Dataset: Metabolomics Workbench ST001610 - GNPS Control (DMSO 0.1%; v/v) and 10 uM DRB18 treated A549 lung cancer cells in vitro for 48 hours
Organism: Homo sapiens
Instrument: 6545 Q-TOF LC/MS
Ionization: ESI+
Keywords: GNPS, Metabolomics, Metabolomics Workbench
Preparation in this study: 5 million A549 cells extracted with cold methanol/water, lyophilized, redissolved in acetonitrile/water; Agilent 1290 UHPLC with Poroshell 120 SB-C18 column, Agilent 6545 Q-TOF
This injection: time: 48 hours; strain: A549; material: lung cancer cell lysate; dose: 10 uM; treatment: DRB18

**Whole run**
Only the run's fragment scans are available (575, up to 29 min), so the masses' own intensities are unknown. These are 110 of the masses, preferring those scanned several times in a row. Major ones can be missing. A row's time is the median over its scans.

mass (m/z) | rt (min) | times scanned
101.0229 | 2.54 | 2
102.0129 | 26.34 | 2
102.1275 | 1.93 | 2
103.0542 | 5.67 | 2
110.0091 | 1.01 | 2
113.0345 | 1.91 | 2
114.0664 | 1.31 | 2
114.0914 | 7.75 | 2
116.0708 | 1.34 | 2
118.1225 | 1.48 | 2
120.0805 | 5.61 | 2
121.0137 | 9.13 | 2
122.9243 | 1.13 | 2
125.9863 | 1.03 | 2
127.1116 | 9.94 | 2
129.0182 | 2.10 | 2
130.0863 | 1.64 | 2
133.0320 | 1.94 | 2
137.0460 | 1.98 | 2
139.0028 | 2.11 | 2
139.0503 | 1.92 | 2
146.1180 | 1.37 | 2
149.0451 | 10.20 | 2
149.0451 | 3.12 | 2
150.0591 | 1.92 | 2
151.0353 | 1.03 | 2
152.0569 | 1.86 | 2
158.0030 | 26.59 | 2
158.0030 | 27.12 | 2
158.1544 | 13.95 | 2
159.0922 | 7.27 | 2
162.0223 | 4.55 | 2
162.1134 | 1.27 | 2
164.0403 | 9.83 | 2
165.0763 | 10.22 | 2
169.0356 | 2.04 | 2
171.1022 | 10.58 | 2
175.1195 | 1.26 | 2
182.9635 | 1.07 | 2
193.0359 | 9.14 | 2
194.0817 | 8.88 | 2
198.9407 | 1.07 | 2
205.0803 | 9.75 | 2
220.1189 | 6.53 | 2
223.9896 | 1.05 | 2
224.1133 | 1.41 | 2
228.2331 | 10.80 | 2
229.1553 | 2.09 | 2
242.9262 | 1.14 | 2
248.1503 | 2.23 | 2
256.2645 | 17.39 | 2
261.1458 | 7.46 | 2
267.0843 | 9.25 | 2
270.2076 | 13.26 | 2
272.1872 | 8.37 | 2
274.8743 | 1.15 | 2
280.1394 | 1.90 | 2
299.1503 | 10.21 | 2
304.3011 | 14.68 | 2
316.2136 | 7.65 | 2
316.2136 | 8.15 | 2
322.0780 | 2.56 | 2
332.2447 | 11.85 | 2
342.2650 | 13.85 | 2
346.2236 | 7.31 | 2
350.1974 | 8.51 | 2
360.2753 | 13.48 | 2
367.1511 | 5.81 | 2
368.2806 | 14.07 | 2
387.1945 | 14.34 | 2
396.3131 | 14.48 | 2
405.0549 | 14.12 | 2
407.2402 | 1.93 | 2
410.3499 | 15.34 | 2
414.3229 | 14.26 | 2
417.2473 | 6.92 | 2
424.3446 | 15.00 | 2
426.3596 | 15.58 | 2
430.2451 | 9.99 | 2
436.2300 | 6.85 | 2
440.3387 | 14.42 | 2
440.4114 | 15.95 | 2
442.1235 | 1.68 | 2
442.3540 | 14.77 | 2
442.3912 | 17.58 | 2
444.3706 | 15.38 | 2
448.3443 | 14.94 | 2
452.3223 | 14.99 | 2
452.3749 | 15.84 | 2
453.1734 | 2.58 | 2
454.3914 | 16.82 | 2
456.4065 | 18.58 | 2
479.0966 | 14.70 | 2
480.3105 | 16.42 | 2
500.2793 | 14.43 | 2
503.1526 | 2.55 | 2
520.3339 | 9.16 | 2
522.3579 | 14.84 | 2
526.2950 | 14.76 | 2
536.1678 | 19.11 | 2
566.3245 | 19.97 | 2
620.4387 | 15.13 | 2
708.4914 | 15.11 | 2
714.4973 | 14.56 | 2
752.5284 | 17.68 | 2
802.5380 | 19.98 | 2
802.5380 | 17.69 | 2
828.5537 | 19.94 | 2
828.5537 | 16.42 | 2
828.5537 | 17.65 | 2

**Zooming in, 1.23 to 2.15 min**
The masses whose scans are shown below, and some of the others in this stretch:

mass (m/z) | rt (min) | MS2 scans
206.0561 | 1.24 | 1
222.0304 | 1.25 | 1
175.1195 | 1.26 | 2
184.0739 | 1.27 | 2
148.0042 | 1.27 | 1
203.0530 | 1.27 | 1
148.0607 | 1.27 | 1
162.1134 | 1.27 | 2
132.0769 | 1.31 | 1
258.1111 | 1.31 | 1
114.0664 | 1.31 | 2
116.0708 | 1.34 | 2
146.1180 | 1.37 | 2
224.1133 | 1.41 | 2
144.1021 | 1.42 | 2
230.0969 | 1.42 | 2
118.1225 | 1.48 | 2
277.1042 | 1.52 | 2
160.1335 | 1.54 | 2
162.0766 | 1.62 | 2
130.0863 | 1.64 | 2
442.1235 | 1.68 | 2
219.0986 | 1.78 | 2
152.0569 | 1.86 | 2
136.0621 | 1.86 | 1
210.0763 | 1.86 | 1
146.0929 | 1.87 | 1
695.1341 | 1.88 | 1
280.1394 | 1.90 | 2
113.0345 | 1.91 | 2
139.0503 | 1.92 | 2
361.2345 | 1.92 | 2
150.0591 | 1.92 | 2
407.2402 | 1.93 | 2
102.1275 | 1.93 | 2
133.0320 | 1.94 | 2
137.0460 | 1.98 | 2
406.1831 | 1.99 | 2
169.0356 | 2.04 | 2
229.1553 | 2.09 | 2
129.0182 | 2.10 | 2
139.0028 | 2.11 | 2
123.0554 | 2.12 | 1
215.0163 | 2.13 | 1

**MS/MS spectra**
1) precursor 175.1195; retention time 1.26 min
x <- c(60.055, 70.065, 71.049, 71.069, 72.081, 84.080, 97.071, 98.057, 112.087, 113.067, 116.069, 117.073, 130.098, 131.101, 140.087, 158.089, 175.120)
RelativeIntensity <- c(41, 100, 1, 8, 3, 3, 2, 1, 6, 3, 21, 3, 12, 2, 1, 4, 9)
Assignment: Arginine, C6H14N4O2, [M+H]+, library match (level 2). SMILES N=C(N)NCCCC(N)C(=O)O. Compound class: Organic acids and derivatives > Carboxylic acids and derivatives.
Annotated peaks: 70.065 C4H8N+ (loss of C2H7N3O2) | 71.049 C4H7O+ (loss of C2H8N4O) | 72.081 C4H10N+ (loss of C2H5N3O2) | 112.087 C5H10N3+ (loss of CH5NO2) | 130.098 C5H12N3O+ (loss of CH3NO) | 175.120 C6H15N4O2+ (precursor)

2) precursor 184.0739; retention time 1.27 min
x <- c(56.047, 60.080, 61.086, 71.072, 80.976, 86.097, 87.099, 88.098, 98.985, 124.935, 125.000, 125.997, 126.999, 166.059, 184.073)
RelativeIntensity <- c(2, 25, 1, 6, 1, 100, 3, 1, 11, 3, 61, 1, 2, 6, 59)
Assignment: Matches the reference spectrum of Phosphocholine. Formula C5H15NO4P, ion [M]+, structure C[N+](C)(C)CCOP(=O)(O)O. Belongs to Organic nitrogen compounds / Organonitrogen compounds.
Annotated peaks: 60.080 C3H10N+ protonated trimethylamine | 86.097 C5H12N+ (loss of H3PO4) | 98.985 H4O4P+ (loss of C5H11N) | 125.000 C2H6O4P+ (loss of C3H9N) | 184.073 C5H15NO4P+ (precursor)

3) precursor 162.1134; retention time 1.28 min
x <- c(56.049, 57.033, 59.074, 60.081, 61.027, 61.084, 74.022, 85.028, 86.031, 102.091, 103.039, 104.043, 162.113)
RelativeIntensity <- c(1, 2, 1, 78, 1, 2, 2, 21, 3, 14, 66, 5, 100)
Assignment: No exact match. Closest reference: 5-Aminovaleric acid betaine, C[N+](C)(C)CCCCC(=O)[O-] ([M+H]+ 160.1332), shifted by +1.9793 (+O -CH2). So [M+H]+ of C7H15NO3.
Annotated peaks: 57.033 C3H5O+ (loss of C4H11NO2) | 60.081 C3H10N+ (loss of C4H6O3) | 85.028 C4H5O2+ | 103.039 C4H7O3+ (loss of C3H9N) | 162.113 C7H16NO3+ (precursor)

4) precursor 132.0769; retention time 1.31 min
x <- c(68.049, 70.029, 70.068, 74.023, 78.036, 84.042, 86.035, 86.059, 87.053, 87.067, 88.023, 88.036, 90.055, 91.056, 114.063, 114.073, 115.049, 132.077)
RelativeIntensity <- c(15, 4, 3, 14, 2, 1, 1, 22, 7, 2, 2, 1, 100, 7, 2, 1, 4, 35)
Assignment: [M+H]+ of C4H9N3O2. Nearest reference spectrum Creatine, CN(CC(=O)O)C(=N)N; the fit is partial, so an isomer is as likely. Class: Organic acids and derivatives / Carboxylic acids and derivatives.
Annotated peaks: 90.055 C3H8NO2+ (loss of CH2N2) | 132.077 C4H10N3O2+ (precursor)

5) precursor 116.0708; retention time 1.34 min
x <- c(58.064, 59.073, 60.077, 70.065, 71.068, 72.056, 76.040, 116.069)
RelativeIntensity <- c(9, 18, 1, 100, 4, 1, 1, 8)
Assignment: Best structure, with high confidence: Proline, O=C(O)C1CCCN1 (C5H9NO2, [M+H]+). Class: Carboxylic acids and derivatives.
Annotated peaks: 58.064 C3H8N+ (loss of C2H2O2) | 70.065 C4H8N+ pyrrolinium (proline/pyrrolidine immonium) | 116.069 C5H10NO2+ (precursor)
Ranked candidates for C5H9NO2 [M+H]+: Proline, O=C(O)C1CCCN1 (0.92) | none of these (0.08)

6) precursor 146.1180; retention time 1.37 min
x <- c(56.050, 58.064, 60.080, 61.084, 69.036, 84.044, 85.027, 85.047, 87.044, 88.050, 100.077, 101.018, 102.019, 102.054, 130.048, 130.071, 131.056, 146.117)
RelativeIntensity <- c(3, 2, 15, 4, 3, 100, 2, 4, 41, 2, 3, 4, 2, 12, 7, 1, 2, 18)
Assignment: The ion is C7H16NO2+.
Annotated peaks: 60.080 C3H10N+ (loss of C4H6O2) | 84.044 C4H6NO+ | 87.044 C4H7O2+ (loss of C3H9N) | 146.117 C7H16NO2+ (precursor)
Ranked candidates for C7H16NO2 [M]+: Acetylcholine, CC(=O)OCC[N+](C)(C)C (0.06) | Deoxycarnitine, C[N+](C)(C)CCCC(=O)O (0.04) | 2-formyloxypropyl(trimethyl)azanium, CC(C[N+](C)(C)C)OC=O (0.03) | none of these (0.87)

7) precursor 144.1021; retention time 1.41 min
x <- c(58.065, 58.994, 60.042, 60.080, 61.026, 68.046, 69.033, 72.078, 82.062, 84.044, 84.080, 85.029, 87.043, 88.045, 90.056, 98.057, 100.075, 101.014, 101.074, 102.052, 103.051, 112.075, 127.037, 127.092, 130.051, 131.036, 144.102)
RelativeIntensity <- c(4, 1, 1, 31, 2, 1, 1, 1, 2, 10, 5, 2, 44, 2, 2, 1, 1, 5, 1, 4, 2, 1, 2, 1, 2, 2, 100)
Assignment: The ion is C7H14NO2+.
Annotated peaks: 58.065 C3H8N+ (loss of C4H6O2) | 60.080 C3H10N+ (loss of C4H4O2) | 84.044 C4H6NO+ (loss of C3H8O) | 84.080 C5H10N+ (loss of C2H4O2) | 85.029 C4H5O2+ (loss of C3H9N) | 87.043 C4H7O2+ (loss of C3H7N) | 144.102 C7H14NO2+ (precursor)
Ranked candidates for C7H14NO2 [M]+: 2-(1-methylaziridin-1-ium-1-yl)ethyl acetate, CC(=O)OCC[N+]1(C)CC1 (0.10) | 2-acetyloxyethenyl(trimethyl)azanium, CC(=O)OC=C[N+](C)(C)C (0.04) | none of these (0.86)

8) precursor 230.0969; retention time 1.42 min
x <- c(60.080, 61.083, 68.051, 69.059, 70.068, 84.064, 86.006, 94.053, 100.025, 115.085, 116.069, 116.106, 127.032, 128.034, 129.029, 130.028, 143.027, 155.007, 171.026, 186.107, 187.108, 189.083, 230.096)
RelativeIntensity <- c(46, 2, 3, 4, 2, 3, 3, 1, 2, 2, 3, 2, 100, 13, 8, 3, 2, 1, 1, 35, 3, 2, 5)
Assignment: Level 2: Ergothioneine | C9H16N3O2S | [M]+ | C[N+](C)(C)C(Cc1c[nH]c(=S)[nH]1)C(=O)O. Class: Organic acids and derivatives > Carboxylic acids and derivatives.
Annotated peaks: 60.080 C3H10N+ protonated trimethylamine | 86.006 C3H4NS+ (loss of C6H12N2O2) | 127.032 C5H7N2S+ (loss of C4H9NO2) | 143.027 C5H7N2OS+ (loss of C4H9NO) | 186.107 C8H16N3S+ (loss of CO2) | 230.096 C9H16N3O2S+ (precursor)

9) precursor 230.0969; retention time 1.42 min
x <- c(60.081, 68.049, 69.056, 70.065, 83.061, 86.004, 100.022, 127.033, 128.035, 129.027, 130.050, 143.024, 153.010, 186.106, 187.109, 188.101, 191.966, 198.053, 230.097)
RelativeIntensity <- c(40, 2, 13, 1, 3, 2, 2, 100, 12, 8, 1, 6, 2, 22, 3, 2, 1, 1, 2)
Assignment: C9H16N3O2S, seen as [M]+. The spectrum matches Ergothioneine, C[N+](C)(C)C(Cc1c[nH]c(=S)[nH]1)C(=O)O (MSI level 2). Compound class: Carboxylic acids and derivatives.
Annotated peaks: 60.081 C3H10N+ protonated trimethylamine | 68.049 C4H6N+ (loss of C5H10N2O2S) | 100.022 C4H6NS+ (loss of C5H10N2O2) | 127.033 C5H7N2S+ (loss of C4H9NO2) | 186.106 C8H16N3S+ (loss of CO2) | 230.097 C9H16N3O2S+ (precursor)

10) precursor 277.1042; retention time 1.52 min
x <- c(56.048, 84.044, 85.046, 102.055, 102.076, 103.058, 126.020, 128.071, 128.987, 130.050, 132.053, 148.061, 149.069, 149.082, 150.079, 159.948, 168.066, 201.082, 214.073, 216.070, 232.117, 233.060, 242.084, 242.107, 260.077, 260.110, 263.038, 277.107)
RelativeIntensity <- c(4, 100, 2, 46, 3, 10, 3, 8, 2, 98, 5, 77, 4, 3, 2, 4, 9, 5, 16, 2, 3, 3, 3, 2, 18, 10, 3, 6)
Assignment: Level 2: .gamma.-Glutamyl-L-glutamic Acid | C10H16N2O7 | [M+H]+ | NC(CCC(=O)NC(CCC(=O)O)C(=O)O)C(=O)O. Class: Organic acids and derivatives / Carboxylic acids and derivatives.
Annotated peaks: 84.044 C4H6NO+ (loss of C6H11NO6) | 102.055 C4H8NO2+ (piece *CCC(N)C(=O)O) | 130.050 C5H8NO3+ (piece *C(=O)CCC(N)C(=O)O) | 148.061 C5H10NO4+ (piece *NC(CCC(=O)O)C(=O)O) | 168.066 C8H10NO3+ (loss of C2H7NO4) | 260.077 C10H14NO7+ (loss of NH3)

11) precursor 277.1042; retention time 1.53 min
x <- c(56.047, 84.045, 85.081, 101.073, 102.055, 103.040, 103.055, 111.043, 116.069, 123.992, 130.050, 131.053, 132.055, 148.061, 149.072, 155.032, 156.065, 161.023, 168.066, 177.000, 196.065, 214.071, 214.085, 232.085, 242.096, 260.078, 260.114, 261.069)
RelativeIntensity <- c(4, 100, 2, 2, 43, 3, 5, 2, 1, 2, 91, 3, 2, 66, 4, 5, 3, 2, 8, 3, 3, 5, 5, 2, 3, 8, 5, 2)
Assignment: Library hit: .gamma.-Glutamyl-L-glutamic Acid; C10H16N2O7; [M+H]+; NC(CCC(=O)NC(CCC(=O)O)C(=O)O)C(=O)O. Class: Carboxylic acids and derivatives.
Annotated peaks: 84.045 C4H6NO+ (loss of C6H11NO6) | 102.055 C4H8NO2+ (piece *CCC(N)C(=O)O) | 130.050 C5H8NO3+ (piece *C(=O)CCC(N)C(=O)O) | 148.061 C5H10NO4+ (piece *NC(CCC(=O)O)C(=O)O) | 168.066 C8H10NO3+ (loss of C2H7NO4) | 214.071 C9H12NO5+ (loss of CH5NO2)

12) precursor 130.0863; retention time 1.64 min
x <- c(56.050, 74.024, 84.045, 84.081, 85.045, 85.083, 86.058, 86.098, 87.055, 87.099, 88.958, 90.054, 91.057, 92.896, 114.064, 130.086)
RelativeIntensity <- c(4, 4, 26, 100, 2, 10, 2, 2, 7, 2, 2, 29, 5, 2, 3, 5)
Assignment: Ion C6H12NO2+, likely [M+H]+ of C6H11NO2; structure open.
Annotated peaks: 84.045 C4H6NO+ (loss of C2H6O) | 84.081 C5H10N+ (loss of CH2O2) | 90.054 C3H8NO2+ (loss of C3H4) | 130.086 C6H12NO2+ (precursor)
Ranked candidates for C6H11NO2 [M+H]+: Pipecolic acid, O=C(O)C1CCCCN1 (0.18) | 2-imino-3-methylpentanoic acid, CCC(C)C(=N)C(=O)O (0.03) | 2-iminohexanoic acid, CCCCC(=N)C(=O)O (0.03) | none of these (0.76)

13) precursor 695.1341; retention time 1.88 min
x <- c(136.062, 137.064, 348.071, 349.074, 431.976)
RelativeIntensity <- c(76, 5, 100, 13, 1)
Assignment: The ion is C20H29N10O14P2+. Class: Purine nucleotides.
Annotated peaks: 136.062 C5H6N5+

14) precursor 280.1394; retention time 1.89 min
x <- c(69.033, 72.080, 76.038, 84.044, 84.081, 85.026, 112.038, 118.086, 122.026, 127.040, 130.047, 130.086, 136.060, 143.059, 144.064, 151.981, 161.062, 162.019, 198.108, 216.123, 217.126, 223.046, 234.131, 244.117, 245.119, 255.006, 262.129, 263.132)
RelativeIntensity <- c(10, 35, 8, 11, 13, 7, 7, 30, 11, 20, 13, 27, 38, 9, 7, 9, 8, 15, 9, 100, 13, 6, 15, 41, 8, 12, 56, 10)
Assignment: Ion C11H22NO7+, likely [M+H]+ of C11H21NO7; structure open. Class: Carboxylic acids and derivatives.
Annotated peaks: 69.033 C4H5O+ | 72.080 C4H10N+ | 84.044 C4H6NO+ (loss of C7H16O6) | 84.081 C5H10N+ (loss of C6H12O7) | 118.086 C5H12NO2+ (loss of C6H10O5) | 130.086 C6H12NO2+ (loss of C5H10O5) | 136.060 C4H10NO4+ (loss of C7H12O3) | 216.123 C10H18NO4+ (loss of CH2O2 + H2O) | 244.117 C11H18NO5+ (loss of 2 H2O) | 262.129 C11H20NO6+ (loss of H2O)
Ranked candidates for C11H21NO7 [M+H]+: CC(C)C(NCC(=O)C(O)C(O)C(O)CO)C(=O)O (0.12) | N-(1-Deoxy-1-fructosyl)valine, CC(C)C(NCC1(O)OC(CO)C(O)C1O)C(=O)O (0.08) | N-(1-deoxy-fructopyranos-1-yl)-valine betaine, CC(C)C(NCC1(O)OCC(O)C(O)C1O)C(=O)O (0.06) | CC(C)C(NC(C=O)C(O)C(O)C(O)CO)C(=O)O (0.05) | none of these (0.69)

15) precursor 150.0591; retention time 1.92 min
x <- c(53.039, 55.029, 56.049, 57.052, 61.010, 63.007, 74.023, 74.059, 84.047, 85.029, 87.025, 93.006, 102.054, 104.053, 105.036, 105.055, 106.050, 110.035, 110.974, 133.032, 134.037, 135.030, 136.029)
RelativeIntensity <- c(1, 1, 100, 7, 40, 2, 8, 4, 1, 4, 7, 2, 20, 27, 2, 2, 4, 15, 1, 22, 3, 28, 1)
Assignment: Putatively Methionine (C5H11NO2S, [M+H]+): C(=O)(O)C(N)CCSC.
Annotated peaks: 56.049 C3H6N+ (loss of C2H6O2S) | 61.010 C2H5S+ (loss of C3H7NO2) | 74.023 C2H4NO2+ (loss of C3H8S) | 85.029 C4H5O2+ | 102.054 C4H8NO2+ (loss of CH4S) | 104.053 C4H10NS+ (loss of CH2O2) | 105.036 C4H9OS+ (loss of CH3NO) | 133.032 C5H9O2S+ (loss of NH3)

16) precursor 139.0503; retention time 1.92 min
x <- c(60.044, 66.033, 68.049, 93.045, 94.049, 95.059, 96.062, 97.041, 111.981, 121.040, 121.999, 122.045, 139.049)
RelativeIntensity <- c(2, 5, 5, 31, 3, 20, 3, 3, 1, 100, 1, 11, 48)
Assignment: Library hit: Urocanic acid; C6H6N2O2; [M+H]+; O=C(O)C=Cc1c[nH]cn1.
Annotated peaks: 66.033 C4H4N+ (loss of C2H3NO2) | 93.045 C5H5N2+ (loss of CH2O2) | 121.040 C6H5N2O+ (loss of H2O) | 139.049 C6H7N2O2+ (precursor)

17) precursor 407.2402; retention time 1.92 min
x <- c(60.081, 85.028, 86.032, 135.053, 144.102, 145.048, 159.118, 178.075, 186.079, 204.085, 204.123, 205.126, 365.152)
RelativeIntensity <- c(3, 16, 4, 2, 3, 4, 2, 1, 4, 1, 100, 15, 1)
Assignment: The ion is C18H35N2O8+.
Annotated peaks: 85.028 C4H5O2+ | 204.123 C9H18NO4+

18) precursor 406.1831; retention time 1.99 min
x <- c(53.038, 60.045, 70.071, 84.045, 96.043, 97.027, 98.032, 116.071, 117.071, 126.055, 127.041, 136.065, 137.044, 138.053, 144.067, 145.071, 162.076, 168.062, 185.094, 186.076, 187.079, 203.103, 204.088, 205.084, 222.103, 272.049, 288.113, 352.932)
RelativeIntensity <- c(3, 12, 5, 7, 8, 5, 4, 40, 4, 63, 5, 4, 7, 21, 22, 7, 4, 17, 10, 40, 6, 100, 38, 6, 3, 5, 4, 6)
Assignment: Ion C16H28N3O9+, likely [M+H]+ of C16H27N3O9; structure open.
Annotated peaks: 60.045 C2H6NO+ | 84.045 C4H6NO+ | 116.071 C5H10NO2+ | 117.071 C9H9+ | 126.055 C6H8NO2+ | 137.044 C4H9O5+ | 185.094 C11H11N3+• | 186.076 C8H12NO4+ | 203.103 C8H15N2O4+
Ranked candidates for C16H27N3O9 [M+H]+: CC(=O)NC1C(OCC(N)C(=O)N2CCCC2C(=O)O)OC(CO)C(O)C1O (in silico) (0.21) | none of these (0.79)

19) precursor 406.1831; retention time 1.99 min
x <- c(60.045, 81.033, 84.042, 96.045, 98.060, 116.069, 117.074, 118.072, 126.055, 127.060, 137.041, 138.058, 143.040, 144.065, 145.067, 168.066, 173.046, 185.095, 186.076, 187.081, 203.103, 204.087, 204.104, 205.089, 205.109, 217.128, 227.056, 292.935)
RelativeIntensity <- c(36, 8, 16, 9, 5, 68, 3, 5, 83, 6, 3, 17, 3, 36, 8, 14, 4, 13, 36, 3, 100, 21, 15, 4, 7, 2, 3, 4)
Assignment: Ion C16H28N3O9+, likely [M+H]+ of C16H27N3O9; structure open.
Annotated peaks: 60.045 C2H6NO+ | 81.033 C5H5O+ | 96.045 C5H6NO+ | 98.060 C5H8NO+ | 126.055 C6H8NO2+ | 144.065 C6H10NO3+ | 168.066 C8H10NO3+ | 185.095 C11H11N3+• | 186.076 C8H12NO4+ | 203.103 C8H15N2O4+ | 204.087 C8H14NO5+
Ranked candidates for C16H27N3O9 [M+H]+: CC(=O)NC1C(OCC(N)C(=O)N2CCCC2C(=O)O)OC(CO)C(O)C1O (in silico) (0.21) | none of these (0.79)

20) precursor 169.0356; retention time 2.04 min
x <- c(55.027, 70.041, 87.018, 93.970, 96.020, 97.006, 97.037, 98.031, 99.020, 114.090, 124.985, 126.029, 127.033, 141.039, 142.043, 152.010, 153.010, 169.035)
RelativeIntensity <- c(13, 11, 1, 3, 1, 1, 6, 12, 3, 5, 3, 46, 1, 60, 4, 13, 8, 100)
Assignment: Level 2: Uric acid | C5H4N4O3 | [M+H]+ | O=c1[nH]c(=O)c2[nH]c(=O)[nH]c2[nH]1. Belongs to Imidazopyrimidines.
Annotated peaks: 96.020 C3H2N3O+ (loss of C2H3NO2) | 99.020 C3H3N2O2+ (loss of C2H2N2O) | 126.029 C4H4N3O2+ (loss of HNCO) | 169.035 C5H5N4O3+ (precursor)

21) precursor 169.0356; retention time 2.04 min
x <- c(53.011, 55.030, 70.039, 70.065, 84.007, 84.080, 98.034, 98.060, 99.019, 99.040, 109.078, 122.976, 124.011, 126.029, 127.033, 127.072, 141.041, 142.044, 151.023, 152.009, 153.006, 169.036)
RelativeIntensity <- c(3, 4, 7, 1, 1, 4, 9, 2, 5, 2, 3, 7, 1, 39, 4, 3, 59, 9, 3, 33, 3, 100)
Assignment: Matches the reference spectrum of Uric acid. Formula C5H4N4O3, ion [M+H]+, structure O=c1[nH]c(=O)c2[nH]c(=O)[nH]c2[nH]1. Belongs to Organoheterocyclic compounds / Imidazopyrimidines.
Annotated peaks: 55.030 C2H3N2+ (loss of C3H2N2O3) | 98.034 C3H4N3O+ (loss of C2HNO2) | 99.019 C3H3N2O2+ (loss of C2H2N2O) | 141.041 C4H5N4O2+ (loss of CO) | 169.036 C5H5N4O3+ (precursor)

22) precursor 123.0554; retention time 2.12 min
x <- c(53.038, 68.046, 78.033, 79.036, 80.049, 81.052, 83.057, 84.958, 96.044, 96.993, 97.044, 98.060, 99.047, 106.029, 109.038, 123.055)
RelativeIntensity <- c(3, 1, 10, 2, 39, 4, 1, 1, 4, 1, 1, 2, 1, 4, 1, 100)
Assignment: C6H6N2O, seen as [M+H]+. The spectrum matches Nicotinamide, NC(=O)c1cccnc1 (MSI level 2). Compound class: Pyridines and derivatives.
Annotated peaks: 53.038 C4H5+ (loss of C2H2N2O) | 78.033 C5H4N+ (loss of CH3NO) | 80.049 C5H6N+ (loss of HNCO) | 96.044 C5H6NO+ (loss of HCN) | 106.029 C6H4NO+ (loss of NH3) | 123.055 C6H7N2O+ (precursor)

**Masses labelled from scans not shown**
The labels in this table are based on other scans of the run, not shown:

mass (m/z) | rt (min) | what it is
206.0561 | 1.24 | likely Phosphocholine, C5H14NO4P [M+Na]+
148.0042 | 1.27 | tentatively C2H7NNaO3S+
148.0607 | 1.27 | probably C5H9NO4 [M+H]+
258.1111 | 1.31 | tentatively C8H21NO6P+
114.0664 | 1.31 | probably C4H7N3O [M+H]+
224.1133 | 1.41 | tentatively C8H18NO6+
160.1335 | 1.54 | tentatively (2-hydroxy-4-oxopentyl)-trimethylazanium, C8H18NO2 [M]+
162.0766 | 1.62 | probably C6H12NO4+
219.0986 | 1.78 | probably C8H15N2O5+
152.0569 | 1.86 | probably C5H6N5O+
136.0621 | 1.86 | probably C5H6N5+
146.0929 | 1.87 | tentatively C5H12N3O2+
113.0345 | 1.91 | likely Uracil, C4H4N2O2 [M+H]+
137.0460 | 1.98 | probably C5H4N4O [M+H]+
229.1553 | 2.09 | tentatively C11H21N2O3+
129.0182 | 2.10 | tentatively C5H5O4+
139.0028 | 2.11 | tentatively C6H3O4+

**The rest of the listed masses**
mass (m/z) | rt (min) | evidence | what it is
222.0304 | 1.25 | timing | probably [M+K]+ of the molecule that gives 206.0561 (likely Phosphocholine)
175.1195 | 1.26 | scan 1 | putatively Arginine, C6H14N4O2 [M+H]+
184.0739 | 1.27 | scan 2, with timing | putatively Phosphocholine, C5H15NO4P [M]+, though it may just be [M+H]+ of the molecule that gives 206.0561 (likely Phosphocholine)
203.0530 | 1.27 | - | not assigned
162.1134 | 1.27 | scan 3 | probably C7H15NO3 [M+H]+
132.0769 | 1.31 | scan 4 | tentatively Creatine or an isomer, C4H9N3O2 [M+H]+
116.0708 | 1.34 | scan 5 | Proline, C5H9NO2 [M+H]+
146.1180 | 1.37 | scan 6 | C7H16NO2+
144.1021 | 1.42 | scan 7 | C7H14NO2+
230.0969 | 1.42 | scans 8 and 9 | putatively Ergothioneine, C9H16N3O2S [M]+
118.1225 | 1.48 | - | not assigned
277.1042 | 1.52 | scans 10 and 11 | putatively .gamma.-Glutamyl-L-glutamic Acid, C10H16N2O7 [M+H]+
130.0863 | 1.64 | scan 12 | probably C6H11NO2 [M+H]+
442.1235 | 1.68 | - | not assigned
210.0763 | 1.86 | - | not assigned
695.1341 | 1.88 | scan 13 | C20H29N10O14P2+
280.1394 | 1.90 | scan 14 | probably C11H21NO7 [M+H]+
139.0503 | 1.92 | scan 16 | putatively Urocanic acid, C6H6N2O2 [M+H]+
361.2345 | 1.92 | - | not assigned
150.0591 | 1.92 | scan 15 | putatively Methionine, C5H11NO2S [M+H]+
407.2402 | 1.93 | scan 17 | C18H35N2O8+
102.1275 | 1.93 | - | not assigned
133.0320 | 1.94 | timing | probably [M+H-NH3]+ of the molecule that gives 150.0591 (putatively Methionine)
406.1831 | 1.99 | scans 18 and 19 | probably C16H27N3O9 [M+H]+
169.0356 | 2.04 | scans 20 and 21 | putatively Uric acid, C5H4N4O3 [M+H]+
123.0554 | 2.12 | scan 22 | putatively Nicotinamide, C6H6N2O [M+H]+
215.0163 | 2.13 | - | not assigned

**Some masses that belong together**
- At 1.24 min, 2 masses probably come from one molecule, likely Phosphocholine (C5H14NO4P): 206.0561 [M+Na]+ and 222.0304 [M+K]+.
- At 1.92 min, 2 masses probably come from one molecule, putatively Methionine (C5H11NO2S): 150.0591 [M+H]+ and 133.0320 [M+H-NH3]+.